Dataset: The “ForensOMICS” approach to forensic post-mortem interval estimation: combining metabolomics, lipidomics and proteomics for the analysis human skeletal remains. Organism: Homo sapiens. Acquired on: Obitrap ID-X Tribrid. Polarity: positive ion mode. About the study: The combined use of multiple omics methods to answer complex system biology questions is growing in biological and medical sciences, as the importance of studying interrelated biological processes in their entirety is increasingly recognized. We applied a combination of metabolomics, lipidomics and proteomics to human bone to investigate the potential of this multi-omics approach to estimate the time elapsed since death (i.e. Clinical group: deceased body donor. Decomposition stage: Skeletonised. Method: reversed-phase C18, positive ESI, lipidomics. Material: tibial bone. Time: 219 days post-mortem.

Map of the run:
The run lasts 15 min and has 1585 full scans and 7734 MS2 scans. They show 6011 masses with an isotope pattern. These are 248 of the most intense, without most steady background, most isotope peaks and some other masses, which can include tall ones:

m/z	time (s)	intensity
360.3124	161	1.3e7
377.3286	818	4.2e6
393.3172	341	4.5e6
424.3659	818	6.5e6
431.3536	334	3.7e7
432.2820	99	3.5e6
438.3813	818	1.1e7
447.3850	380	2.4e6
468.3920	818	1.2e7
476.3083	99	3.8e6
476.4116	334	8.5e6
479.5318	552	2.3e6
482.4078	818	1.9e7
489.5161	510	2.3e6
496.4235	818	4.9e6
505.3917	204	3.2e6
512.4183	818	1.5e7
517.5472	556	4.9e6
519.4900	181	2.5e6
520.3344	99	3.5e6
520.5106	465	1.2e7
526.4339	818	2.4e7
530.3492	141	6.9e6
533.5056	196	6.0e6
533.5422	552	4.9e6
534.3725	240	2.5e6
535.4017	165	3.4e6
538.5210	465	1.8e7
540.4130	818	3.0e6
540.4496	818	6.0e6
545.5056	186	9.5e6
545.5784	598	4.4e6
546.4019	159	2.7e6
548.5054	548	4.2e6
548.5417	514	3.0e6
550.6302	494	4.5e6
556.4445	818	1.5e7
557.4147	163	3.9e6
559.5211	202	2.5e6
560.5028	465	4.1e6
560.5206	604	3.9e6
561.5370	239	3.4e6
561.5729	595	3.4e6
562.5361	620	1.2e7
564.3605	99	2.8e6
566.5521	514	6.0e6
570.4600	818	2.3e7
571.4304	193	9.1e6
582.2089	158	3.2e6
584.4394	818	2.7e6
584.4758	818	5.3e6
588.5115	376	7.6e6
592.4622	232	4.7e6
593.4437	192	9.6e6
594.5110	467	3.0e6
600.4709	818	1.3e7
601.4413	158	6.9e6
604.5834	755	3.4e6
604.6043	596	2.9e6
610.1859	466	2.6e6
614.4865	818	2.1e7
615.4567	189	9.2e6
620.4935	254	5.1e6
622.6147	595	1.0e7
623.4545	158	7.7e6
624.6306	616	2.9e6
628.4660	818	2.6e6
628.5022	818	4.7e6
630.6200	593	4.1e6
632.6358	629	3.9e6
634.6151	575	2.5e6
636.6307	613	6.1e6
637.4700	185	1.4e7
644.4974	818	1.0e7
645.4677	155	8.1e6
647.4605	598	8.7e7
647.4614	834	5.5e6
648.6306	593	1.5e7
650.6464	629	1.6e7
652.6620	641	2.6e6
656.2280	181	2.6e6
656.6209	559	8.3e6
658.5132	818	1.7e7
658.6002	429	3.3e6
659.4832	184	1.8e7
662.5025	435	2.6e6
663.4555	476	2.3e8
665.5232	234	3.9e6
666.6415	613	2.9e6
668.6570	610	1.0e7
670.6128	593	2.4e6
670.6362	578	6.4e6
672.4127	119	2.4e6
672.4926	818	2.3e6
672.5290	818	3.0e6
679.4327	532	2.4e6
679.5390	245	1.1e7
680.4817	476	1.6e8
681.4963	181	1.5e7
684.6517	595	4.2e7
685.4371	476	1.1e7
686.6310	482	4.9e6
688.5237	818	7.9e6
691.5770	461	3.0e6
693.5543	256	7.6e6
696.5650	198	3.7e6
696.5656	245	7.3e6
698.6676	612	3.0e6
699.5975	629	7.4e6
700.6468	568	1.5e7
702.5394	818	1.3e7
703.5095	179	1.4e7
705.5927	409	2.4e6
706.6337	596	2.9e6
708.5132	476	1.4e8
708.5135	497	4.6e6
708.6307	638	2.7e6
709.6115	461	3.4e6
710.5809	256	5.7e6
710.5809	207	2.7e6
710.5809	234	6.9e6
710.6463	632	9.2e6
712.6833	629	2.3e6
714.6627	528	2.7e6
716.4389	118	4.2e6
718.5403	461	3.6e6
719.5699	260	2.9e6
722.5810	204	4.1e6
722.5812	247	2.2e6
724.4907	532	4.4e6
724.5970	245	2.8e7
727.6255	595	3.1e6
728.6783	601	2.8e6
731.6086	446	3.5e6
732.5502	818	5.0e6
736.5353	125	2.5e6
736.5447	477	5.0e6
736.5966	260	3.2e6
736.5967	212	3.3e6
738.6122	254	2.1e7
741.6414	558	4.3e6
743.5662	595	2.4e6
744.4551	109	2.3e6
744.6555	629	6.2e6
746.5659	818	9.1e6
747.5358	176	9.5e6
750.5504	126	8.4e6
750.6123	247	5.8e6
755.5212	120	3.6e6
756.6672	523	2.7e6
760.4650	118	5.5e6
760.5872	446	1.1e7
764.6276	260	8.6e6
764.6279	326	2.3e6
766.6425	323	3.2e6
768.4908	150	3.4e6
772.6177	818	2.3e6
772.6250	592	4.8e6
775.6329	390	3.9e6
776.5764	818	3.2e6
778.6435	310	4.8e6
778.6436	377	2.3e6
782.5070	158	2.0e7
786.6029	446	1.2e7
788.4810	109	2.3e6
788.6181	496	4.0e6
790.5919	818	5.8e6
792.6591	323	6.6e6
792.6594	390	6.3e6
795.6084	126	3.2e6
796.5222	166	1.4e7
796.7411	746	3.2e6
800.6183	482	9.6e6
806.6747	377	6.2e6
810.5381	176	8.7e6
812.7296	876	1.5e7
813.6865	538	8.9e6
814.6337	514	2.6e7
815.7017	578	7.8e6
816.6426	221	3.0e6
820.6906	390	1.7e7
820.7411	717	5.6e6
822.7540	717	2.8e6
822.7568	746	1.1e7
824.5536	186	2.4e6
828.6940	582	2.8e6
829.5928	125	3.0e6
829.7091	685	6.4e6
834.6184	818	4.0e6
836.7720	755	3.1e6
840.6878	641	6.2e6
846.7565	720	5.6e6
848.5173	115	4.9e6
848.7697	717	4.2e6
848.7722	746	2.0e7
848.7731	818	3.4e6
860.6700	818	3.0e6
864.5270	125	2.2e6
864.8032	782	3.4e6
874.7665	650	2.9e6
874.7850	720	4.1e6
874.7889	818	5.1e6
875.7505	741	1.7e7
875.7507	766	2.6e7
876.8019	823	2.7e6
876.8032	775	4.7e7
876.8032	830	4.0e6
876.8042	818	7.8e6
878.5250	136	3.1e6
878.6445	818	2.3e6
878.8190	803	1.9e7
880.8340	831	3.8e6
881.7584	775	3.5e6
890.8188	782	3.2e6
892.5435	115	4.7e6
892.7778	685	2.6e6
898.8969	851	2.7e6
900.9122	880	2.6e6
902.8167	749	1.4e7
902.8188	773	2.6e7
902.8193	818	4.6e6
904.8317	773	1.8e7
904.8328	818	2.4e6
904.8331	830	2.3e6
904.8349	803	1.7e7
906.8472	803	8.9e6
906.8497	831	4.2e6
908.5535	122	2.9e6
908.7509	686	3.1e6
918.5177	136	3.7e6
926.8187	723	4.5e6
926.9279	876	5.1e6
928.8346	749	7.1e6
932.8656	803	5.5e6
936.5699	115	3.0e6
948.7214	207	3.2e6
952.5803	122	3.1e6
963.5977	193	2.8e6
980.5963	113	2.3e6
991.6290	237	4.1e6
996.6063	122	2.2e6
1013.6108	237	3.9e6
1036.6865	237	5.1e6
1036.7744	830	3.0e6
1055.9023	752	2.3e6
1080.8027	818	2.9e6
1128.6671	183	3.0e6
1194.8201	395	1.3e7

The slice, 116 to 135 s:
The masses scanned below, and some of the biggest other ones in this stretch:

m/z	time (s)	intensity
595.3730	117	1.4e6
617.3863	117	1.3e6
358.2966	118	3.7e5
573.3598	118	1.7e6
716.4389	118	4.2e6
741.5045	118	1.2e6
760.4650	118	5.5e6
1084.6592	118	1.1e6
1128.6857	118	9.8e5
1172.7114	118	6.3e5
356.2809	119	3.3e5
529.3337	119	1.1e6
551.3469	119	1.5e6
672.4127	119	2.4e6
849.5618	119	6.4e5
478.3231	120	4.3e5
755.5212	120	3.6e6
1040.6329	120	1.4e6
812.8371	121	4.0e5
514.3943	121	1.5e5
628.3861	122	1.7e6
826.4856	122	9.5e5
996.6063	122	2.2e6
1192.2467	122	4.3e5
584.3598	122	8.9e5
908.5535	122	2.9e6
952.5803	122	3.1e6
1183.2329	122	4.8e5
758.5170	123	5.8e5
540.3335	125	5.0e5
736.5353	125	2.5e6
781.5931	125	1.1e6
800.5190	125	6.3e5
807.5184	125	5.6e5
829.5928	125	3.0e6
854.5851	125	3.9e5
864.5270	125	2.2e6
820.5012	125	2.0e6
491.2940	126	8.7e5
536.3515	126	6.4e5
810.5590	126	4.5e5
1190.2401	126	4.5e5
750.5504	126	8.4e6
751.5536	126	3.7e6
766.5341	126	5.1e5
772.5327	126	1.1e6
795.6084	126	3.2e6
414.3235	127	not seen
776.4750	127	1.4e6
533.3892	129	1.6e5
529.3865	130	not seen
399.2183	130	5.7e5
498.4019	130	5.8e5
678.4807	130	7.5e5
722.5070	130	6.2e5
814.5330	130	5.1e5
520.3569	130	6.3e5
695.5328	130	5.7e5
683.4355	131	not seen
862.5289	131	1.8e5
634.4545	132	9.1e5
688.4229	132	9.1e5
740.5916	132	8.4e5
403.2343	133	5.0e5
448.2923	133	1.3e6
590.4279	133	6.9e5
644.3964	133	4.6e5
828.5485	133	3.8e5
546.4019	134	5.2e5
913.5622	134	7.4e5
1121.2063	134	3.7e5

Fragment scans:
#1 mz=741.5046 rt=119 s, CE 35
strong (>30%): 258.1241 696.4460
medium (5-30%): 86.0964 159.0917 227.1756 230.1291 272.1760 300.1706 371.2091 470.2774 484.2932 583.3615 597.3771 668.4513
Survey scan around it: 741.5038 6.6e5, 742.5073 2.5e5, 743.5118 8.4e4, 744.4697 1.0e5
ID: Neutral losses: C2H7N to 696.4460. Low-mass fragments fit 159.0917 C10H11N2+, 86.0964 C5H12N+. Commonly read as 159.0917 (tryptophan immonium), though other structures fit. No confident formula. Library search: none.

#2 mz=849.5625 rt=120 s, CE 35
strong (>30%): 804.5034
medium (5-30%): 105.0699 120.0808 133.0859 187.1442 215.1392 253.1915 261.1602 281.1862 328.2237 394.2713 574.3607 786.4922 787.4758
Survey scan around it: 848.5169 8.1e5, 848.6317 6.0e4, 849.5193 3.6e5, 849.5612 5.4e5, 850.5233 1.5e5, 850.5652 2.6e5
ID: Neutral losses: C2H7N to 804.5034. Low-mass fragments fit 120.0808 C8H10N+, 105.0699 C8H9+. No confident formula. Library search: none.

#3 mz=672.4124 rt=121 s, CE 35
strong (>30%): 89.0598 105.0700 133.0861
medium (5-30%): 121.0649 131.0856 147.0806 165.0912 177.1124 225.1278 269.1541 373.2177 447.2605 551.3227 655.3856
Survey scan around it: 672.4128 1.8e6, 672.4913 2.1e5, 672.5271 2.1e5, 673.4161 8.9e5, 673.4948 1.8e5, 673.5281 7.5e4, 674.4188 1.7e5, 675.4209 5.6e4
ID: Ion formula probably C38H58NO9+. This scan alone may not settle the call. (p = 0.73).
Peaks:
655.3856 C38H55O9+ (loss of NH3)
551.3227 C30H47O9+ (loss of C8H11N)
447.2605 C22H39O9+
269.1541 C18H21O2+
225.1278 C16H17O+
165.0912 C10H13O2+
147.0806 C10H11O+
131.0856 C10H11+
121.0649 C8H9O+
105.0700 C8H9+

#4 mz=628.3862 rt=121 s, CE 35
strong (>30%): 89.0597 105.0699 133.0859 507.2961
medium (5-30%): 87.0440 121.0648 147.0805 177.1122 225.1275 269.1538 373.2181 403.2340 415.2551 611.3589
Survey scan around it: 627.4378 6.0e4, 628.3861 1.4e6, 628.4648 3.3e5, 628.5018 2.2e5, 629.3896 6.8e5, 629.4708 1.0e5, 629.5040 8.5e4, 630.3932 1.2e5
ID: Ion formula probably C36H54NO8+. (p = 0.78).
Peaks:
611.3589 C36H51O8+ (loss of NH3)
507.2961 C28H43O8+ (loss of C8H11N)
403.2340 C20H35O8+
269.1538 C18H21O2+
225.1275 C16H17O+
147.0805 C10H11O+
121.0648 C8H9O+
105.0699 C8H9+
87.0440 C4H7O2+

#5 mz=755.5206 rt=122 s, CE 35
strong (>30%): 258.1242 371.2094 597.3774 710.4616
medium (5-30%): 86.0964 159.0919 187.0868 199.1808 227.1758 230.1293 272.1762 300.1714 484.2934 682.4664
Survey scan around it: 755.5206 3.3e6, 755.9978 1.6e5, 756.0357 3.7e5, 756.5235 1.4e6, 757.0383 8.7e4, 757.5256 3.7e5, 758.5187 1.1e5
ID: Neutral losses: C2H7N to 710.4616. Low-mass fragments fit 159.0919 C10H11N2+, 86.0964 C5H12N+. Commonly read as 159.0919 (tryptophan immonium), though other structures fit. No confident formula. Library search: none.

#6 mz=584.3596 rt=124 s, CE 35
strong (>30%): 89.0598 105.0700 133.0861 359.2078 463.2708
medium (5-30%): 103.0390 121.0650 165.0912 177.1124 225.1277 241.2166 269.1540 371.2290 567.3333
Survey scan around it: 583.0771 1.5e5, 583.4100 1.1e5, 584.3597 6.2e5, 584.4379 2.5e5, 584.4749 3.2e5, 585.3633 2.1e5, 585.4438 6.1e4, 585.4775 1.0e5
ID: Precursor ion composition C34H50NO7+; no structure assigned.
Peaks:
567.3333 C34H47O7+ (loss of NH3)
463.2708 C26H39O7+ (loss of C8H11N)
359.2078 C18H31O7+
269.1540 C18H21O2+
241.2166 C15H29O2+
225.1277 C16H17O+
165.0912 C10H13O2+
121.0650 C8H9O+
105.0700 C8H9+
103.0390 C4H7O3+

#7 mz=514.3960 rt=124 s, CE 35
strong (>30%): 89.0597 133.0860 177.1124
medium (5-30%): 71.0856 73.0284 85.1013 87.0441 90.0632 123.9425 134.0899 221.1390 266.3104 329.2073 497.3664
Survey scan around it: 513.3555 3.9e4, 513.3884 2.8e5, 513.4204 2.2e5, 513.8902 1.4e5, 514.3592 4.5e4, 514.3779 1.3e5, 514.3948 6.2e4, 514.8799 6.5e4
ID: Tentatively CCCCCCCCCOCCOCCOCCOCCOCCOCCOCCOCCO (C25H52O9, [M+NH4]+). This scan alone may not settle the call. (p = 0.59) The spectrum may be mixed.
Candidates for C25H52O9 [M+NH4]+, with the chance of each:
CCCCCCCCCOCCOCCOCCOCCOCCOCCOCCOCCO, p=0.59
other, p=0.41
Peaks:
221.1390 C10H21O5+
177.1124 C8H17O4+
89.0597 C4H9O2+
87.0441 C4H7O2+
85.1013 C6H13+
73.0284 C3H5O2+
71.0856 C5H11+

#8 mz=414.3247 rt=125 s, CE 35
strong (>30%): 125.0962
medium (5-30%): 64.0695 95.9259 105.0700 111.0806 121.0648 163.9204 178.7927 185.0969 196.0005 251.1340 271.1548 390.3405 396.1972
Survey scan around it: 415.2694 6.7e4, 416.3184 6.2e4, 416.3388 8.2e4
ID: Low-mass fragments fit 125.0962 C8H13O+, 121.0648 C8H9O+, 111.0806 C7H11O+, 105.0700 C8H9+. No confident formula. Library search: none.

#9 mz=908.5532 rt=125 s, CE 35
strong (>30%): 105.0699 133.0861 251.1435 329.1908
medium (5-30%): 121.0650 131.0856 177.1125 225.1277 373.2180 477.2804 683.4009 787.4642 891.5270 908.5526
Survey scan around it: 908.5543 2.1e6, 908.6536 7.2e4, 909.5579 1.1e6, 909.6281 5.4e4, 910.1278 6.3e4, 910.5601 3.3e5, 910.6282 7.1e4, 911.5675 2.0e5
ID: Low-mass fragments fit 131.0856 C10H11+, 121.0650 C8H9O+, 105.0699 C8H9+. No confident formula. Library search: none.

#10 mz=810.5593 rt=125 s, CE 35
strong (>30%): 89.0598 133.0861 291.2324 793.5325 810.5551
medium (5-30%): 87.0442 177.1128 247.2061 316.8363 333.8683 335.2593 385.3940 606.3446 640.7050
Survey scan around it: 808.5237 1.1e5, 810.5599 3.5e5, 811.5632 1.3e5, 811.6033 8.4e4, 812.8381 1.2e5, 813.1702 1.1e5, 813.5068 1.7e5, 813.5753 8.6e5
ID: Ion C41H80NO14+, likely [M+NH4]+ of C41H76O14; structure open. (p = 0.74). Class: Phenol ethers.
Candidates for C41H76O14 [M+NH4]+, with the chance of each:
CCCCCCCCCc1ccc(OCCOCCOCCOCCOCCOCCOCCOCCOCCOCCOCCOCCOCCO)cc1, p=0.49
other, p=0.51
Peaks:
810.5551 precursor
793.5325 C41H77O14+ (loss of NH3)
335.2593 C21H35O3+
291.2324 C19H31O2+
247.2061 C17H27O+
177.1128 C8H17O4+
89.0598 C4H9O2+
87.0442 C4H7O2+

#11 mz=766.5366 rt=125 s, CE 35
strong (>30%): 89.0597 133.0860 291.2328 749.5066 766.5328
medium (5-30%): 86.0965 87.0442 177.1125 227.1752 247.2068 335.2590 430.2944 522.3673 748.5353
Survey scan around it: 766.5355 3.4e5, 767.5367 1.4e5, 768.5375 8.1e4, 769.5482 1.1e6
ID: Low-mass fragments fit 89.0597 C4H9O2+, 87.0442 C4H7O2+, 86.0965 C5H12N+. Commonly read as 89.0597 (polyethylene glycol unit), 86.0965 (leucine or isoleucine immonium), though other structures fit. No confident formula. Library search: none.

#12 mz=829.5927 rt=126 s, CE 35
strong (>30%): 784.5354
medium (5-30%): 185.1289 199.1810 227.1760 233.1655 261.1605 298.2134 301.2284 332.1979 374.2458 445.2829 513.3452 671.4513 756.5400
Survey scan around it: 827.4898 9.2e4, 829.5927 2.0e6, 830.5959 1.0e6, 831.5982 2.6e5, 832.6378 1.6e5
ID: Neutral losses: C2H7N to 784.5354. No confident formula. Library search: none.

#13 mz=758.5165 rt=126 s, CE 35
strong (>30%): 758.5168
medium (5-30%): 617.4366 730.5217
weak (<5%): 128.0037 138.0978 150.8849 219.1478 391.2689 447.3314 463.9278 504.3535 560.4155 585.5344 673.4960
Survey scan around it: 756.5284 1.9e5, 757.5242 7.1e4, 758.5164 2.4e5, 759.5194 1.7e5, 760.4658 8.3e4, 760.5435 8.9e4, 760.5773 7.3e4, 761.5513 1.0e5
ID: Ion C38H69N7NaO7+, likely [M+Na]+ of C38H69N7O7; structure open. This ion alone may not settle the call. (p = 0.88).
Peaks:
758.5168 precursor
730.5217 C37H69N7NaO6+ (loss of CO)
617.4366 C31H58N6NaO5+ (loss of C7H11NO2)
585.5344 C36H67N5O+•
219.1478 C11H20N2NaO+

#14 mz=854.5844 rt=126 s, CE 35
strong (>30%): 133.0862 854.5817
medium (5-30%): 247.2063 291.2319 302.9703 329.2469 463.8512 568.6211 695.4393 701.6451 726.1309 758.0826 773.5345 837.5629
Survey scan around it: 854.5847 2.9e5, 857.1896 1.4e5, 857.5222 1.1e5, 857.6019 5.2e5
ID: Ion formula probably C43H84NO15+. This scan alone may not settle the call.

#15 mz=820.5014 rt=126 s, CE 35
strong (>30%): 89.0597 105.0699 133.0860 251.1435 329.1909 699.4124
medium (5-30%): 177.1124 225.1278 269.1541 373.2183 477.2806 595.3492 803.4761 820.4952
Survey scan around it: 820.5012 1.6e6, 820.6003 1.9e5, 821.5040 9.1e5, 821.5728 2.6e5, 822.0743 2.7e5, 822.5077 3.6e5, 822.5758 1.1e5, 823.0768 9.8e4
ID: Low-mass fragments fit 105.0699 C8H9+, 89.0597 C4H9O2+. Commonly read as 89.0597 (polyethylene glycol unit), though other structures fit. No confident formula. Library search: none.

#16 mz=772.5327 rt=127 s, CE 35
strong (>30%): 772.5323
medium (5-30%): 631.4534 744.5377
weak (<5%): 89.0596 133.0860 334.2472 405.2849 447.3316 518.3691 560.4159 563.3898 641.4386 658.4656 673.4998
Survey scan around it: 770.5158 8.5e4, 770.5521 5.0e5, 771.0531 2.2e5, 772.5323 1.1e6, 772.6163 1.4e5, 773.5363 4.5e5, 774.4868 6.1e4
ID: Ion C39H71N7NaO7+, likely [M+Na]+ of C39H71N7O7; structure open. This ion alone may not settle the call. (p = 0.92).
Peaks:
772.5323 precursor
744.5377 C38H71N7NaO6+ (loss of CO)
563.3898 C27H52N6NaO5+
334.2472 C17H33N3NaO2+

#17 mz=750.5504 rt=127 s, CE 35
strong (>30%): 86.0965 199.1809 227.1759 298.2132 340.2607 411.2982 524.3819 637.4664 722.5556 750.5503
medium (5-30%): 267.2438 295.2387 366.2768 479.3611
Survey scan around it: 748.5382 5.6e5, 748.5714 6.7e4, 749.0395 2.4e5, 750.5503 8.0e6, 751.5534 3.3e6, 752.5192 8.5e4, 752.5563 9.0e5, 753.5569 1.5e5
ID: Appears at about the same time as scan 16, and the two masses fit one molecule, C39H71N7O7, as [M+Na]+ there and [M+H]+ here. So this ion is probably C39H72N7O7+.
Candidates for C39H71N7O7 [M+H]+, with the chance of each:
CC(C)CC1NC(=O)C(C)NC(=O)C(CC(C)C)NC(=O)C(CC(C)C)NC(=O)C(CC(C)C)NC(=O)C(CC(C)C)NC(=O)C(CC(C)C)NC1=O (in silico), p=0.13
other, p=0.87
Peaks:
750.5503 precursor
722.5556 C38H72N7O6+ (loss of CO)
637.4664 C33H61N6O6+ (loss of C6H11NO)
524.3819 C27H50N5O5+
340.2607 C18H34N3O3+
298.2132 C15H28N3O3+
295.2387 C17H31N2O2+
267.2438 C16H31N2O+
227.1759 C12H23N2O2+
199.1809 C11H23N2O+
86.0965 C5H12N+

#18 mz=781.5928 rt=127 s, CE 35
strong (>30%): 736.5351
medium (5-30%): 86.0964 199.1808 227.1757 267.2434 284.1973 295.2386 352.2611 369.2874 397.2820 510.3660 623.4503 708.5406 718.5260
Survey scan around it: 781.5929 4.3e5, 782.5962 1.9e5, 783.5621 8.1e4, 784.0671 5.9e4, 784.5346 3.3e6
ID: Neutral losses: C2H7N to 736.5351. Low-mass fragments fit 86.0964 C5H12N+. No confident formula. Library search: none.

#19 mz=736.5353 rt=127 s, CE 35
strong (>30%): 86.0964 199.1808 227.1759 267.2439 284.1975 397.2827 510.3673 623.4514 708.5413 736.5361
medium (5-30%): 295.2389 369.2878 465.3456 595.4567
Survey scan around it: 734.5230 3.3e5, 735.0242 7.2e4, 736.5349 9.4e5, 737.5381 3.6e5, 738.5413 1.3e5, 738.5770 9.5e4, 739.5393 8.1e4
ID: Ion C38H70N7O7+, likely [M+H]+ of C38H69N7O7; structure open. (p = 0.94). Class: Carboxylic acids and derivatives.
Peaks:
736.5361 precursor
708.5413 C37H70N7O6+ (loss of CO)
295.2389 C17H31N2O2+
284.1975 C14H26N3O3+
267.2439 C16H31N2O+
227.1759 C12H23N2O2+
199.1808 C11H23N2O+
86.0964 C5H12N+

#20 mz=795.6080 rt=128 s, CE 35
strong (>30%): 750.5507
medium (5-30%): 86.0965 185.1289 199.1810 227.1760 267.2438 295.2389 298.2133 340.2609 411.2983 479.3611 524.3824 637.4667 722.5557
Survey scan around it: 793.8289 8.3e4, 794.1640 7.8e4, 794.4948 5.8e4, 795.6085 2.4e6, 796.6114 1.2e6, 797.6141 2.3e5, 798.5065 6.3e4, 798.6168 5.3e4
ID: Neutral losses: C2H7N to 750.5507. Low-mass fragments fit 86.0965 C5H12N+. No confident formula. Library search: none.

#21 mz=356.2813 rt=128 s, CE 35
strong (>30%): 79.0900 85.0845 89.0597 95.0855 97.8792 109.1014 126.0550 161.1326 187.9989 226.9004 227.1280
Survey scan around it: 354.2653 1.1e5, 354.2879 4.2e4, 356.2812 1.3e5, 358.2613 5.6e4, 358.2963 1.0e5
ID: Ion formula C20H38NO4+; adduct and structure open. This scan alone may not settle the call. (p = 0.92).
Peaks:
227.1280 C12H19O4+ (loss of C8H19N)
161.1326 C12H17+
126.0550 C6H8NO2+
109.1014 C8H13+
95.0855 C7H11+

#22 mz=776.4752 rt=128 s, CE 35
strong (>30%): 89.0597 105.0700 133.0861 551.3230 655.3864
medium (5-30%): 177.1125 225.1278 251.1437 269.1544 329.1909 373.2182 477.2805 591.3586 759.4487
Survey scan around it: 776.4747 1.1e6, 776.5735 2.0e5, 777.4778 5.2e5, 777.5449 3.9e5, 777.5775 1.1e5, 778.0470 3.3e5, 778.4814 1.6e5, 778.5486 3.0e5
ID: Neutral losses: NH3 to 759.4487. Low-mass fragments fit 105.0700 C8H9+, 89.0597 C4H9O2+. Commonly read as 89.0597 (polyethylene glycol unit), though other structures fit. No confident formula. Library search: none.

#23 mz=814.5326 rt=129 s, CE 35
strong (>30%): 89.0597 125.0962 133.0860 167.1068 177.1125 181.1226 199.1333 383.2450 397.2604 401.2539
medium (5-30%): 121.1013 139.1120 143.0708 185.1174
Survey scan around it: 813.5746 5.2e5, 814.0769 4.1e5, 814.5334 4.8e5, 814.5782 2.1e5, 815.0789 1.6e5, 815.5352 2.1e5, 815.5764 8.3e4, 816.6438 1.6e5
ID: Low-mass fragments fit 143.0708 C7H11O3+, 139.1120 C9H15O+, 125.0962 C8H13O+, 121.1013 C9H13+, 89.0597 C4H9O2+. Commonly read as 89.0597 (polyethylene glycol unit), though other structures fit. No confident formula. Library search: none. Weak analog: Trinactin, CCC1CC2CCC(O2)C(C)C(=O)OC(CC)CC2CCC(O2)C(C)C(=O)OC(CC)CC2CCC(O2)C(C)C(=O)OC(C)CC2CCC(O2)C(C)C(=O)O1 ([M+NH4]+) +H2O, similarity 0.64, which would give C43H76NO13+. The spectrum may be mixed.

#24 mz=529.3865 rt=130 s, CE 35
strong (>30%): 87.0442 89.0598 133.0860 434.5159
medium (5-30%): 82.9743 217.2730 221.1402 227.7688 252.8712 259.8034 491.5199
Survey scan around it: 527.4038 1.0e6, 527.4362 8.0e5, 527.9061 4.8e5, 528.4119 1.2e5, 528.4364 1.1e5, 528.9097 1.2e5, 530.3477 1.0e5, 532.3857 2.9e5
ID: Low-mass fragments fit 89.0598 C4H9O2+, 87.0442 C4H7O2+. Commonly read as 89.0598 (polyethylene glycol unit), though other structures fit. No confident formula. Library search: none.

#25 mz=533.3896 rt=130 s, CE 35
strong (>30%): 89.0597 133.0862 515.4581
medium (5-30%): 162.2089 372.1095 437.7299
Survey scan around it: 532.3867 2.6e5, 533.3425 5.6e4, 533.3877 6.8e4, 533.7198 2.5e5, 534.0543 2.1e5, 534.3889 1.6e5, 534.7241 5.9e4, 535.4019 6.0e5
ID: Low-mass fragments fit 89.0597 C4H9O2+. Commonly read as 89.0597 (polyethylene glycol unit), though other structures fit. No confident formula. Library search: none. The spectrum may be mixed.

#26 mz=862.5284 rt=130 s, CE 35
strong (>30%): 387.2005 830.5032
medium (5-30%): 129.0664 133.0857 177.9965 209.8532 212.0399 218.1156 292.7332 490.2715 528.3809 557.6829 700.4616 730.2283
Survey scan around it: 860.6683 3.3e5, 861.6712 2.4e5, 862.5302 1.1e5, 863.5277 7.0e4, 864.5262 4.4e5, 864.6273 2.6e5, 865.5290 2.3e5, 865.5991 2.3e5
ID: Low-mass fragments fit 129.0664 C5H9N2O2+. No confident formula. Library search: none.

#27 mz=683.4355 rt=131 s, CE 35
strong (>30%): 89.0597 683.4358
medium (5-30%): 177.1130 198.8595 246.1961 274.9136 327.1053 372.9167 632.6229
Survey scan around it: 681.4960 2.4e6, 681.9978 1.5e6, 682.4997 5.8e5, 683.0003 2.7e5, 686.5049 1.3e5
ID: Ion C35H64NaO11+, likely [M+Na]+ of C35H64O11; structure open. This ion alone may not settle the call. (p = 0.75).
Peaks:
683.4358 precursor
327.1053 C13H20NaO8+
177.1130 C8H17O4+
89.0597 C4H9O2+

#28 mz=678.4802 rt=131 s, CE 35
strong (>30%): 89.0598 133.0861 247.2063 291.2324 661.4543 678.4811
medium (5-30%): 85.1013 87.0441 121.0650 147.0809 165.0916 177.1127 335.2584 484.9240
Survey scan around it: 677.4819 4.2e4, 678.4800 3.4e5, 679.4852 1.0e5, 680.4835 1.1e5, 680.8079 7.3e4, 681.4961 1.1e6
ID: Tentatively CCCCCCCCCc1ccc(OCCOCCOCCOCCOCCOCCOCCOCCOCCOCCO)cc1 or a related isomer (C35H64O11, [M+NH4]+). (p = 0.52).
Candidates for C35H64O11 [M+NH4]+, with the chance of each:
CCCCCCCCCc1ccc(OCCOCCOCCOCCOCCOCCOCCOCCOCCOCCO)cc1, p=0.17
CCCCCCC(C)(C)c1ccc(OCCOCCOCCOCCOCCOCCOCCOCCOCCOCCO)cc1, p=0.14
CC(C)CC(C)CC(C)c1ccc(OCCOCCOCCOCCOCCOCCOCCOCCOCCOCCO)cc1, p=0.06
other, p=0.63
Peaks:
678.4811 precursor
661.4543 C35H65O11+ (loss of NH3)
335.2584 C21H35O3+
291.2324 C19H31O2+
247.2063 C17H27O+
177.1127 C8H17O4+
165.0916 C10H13O2+
147.0809 C10H11O+
121.0650 C8H9O+
89.0598 C4H9O2+
87.0441 C4H7O2+
85.1013 C6H13+

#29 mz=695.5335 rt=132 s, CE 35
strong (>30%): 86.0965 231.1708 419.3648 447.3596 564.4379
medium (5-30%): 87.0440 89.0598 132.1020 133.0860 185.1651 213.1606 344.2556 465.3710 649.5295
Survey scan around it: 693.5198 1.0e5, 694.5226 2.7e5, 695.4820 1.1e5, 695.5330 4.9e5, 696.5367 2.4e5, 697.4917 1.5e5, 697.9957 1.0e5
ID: Low-mass fragments fit 132.1020 C6H14NO2+, 89.0598 C4H9O2+, 87.0440 C4H7O2+, 86.0965 C5H12N+. Commonly read as 89.0598 (polyethylene glycol unit), 86.0965 (leucine or isoleucine immonium), though other structures fit. Candidate ion formulas, none certain: C36H76N2O8P+, score 0.32. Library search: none.

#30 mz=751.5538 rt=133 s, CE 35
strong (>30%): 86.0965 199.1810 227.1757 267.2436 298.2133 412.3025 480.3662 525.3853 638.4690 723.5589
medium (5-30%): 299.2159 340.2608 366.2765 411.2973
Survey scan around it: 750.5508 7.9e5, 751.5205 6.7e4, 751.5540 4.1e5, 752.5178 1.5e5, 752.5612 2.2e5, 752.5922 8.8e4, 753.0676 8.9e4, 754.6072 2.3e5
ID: Ion C39H72N7O7+, likely [M+H]+ of C39H71N7O7; structure open. (p = 0.92) Class: Carboxylic acids and derivatives. The selected precursor is its M+1 isotope peak.

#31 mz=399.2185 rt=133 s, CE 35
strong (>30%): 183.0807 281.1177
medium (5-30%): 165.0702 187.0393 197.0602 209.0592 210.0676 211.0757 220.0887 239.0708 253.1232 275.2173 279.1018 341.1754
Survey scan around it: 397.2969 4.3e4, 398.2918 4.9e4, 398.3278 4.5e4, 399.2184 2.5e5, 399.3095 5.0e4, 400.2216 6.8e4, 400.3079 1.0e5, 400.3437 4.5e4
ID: Candidate ion formulas, none certain: C24H31O5+, score 0.35. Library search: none.

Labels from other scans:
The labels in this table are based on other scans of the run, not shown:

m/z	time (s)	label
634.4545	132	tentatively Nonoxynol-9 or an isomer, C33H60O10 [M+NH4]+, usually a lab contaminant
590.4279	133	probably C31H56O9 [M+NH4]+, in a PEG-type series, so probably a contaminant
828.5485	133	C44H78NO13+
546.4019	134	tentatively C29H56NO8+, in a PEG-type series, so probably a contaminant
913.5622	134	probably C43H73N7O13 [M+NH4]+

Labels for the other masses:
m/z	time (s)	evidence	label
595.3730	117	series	probably an ethoxylated polymer, in a series with steps of C2H4O
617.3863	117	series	probably an ethoxylated polymer, in a series with steps of C2H4O
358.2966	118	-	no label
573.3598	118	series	probably an ethoxylated polymer, in a series with steps of C2H4O
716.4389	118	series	probably an ethoxylated polymer, in a series with steps of C2H4O
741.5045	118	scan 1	no label
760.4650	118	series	probably an ethoxylated polymer, in a series with steps of C2H4O
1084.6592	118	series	probably an ethoxylated polymer, in a series with steps of C2H4O
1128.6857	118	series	probably an ethoxylated polymer, in a series with steps of C2H4O
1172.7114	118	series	probably an ethoxylated polymer, in a series with steps of C2H4O
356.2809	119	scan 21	probably C20H38NO4+
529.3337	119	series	probably an ethoxylated polymer, in a series with steps of C2H4O
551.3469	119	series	probably an ethoxylated polymer, in a series with steps of C2H4O
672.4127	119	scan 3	tentatively C38H58NO9+, in a PEG-type series, so probably a contaminant
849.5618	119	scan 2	no label
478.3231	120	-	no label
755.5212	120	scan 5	no label
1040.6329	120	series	probably an ethoxylated polymer, in a series with steps of C2H4O
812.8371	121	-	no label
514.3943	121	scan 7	tentatively CCCCCCCCCOCCOCCOCCOCCOCCOCCOCCOCCO, C25H52O9 [M+NH4]+ (the spectrum may be mixed), usually a lab contaminant
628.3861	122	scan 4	tentatively C36H54NO8+, in a PEG-type series, so probably a contaminant
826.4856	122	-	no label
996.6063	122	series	probably an ethoxylated polymer, in a series with steps of C2H4O
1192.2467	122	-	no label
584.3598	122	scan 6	C34H50NO7+, in a PEG-type series, so probably a contaminant
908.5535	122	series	probably an ethoxylated polymer, in a series with steps of C2H4O
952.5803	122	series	probably an ethoxylated polymer, in a series with steps of C2H4O
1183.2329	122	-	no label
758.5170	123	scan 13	probably C38H69N7O7 [M+Na]+
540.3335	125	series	probably an ethoxylated polymer, in a series with steps of C2H4O
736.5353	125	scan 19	probably C38H69N7O7 [M+H]+
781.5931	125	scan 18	no label
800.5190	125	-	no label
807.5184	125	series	probably an ethoxylated polymer, in a series with steps of C2H4O
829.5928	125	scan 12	no label
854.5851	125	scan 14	tentatively C43H84NO15+, in a PEG-type series, so probably a contaminant
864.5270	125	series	probably an ethoxylated polymer, in a series with steps of C2H4O
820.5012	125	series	probably an ethoxylated polymer, in a series with steps of C2H4O
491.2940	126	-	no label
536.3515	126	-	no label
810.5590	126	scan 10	probably C41H76O14 [M+NH4]+, in a PEG-type series, so probably a contaminant
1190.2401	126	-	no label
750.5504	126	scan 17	probably C39H71N7O7 [M+H]+
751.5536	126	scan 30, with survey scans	probably an isotope peak of 750.5504
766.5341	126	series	probably an ethoxylated polymer, in a series with steps of C2H4O
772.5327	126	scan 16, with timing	probably [M+Na]+ of the molecule that gives 750.5504 (C39H71N7O7)
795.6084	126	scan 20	no label
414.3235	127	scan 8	no label
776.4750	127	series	probably an ethoxylated polymer, in a series with steps of C2H4O
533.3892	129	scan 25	no label
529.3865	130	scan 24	no label
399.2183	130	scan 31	no label
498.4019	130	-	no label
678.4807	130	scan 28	tentatively CCCCCCCCCc1ccc(OCCOCCOCCOCCOCCOCCOCCOCCOCCOCCO)cc1 or an isomer, C35H64O11 [M+NH4]+, usually a lab contaminant
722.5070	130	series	probably an ethoxylated polymer, in a series with steps of C2H4O
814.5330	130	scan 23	no label
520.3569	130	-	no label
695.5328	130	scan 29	no label
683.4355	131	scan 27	probably C35H64O11 [M+Na]+ (not in the survey scan, so doubtful)
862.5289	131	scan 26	no label
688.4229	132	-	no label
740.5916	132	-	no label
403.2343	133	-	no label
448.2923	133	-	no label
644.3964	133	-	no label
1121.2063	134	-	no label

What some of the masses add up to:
- At 126 s, 2 masses probably come from one molecule, C39H71N7O7: 750.5504 [M+H]+ and 772.5327 [M+Na]+.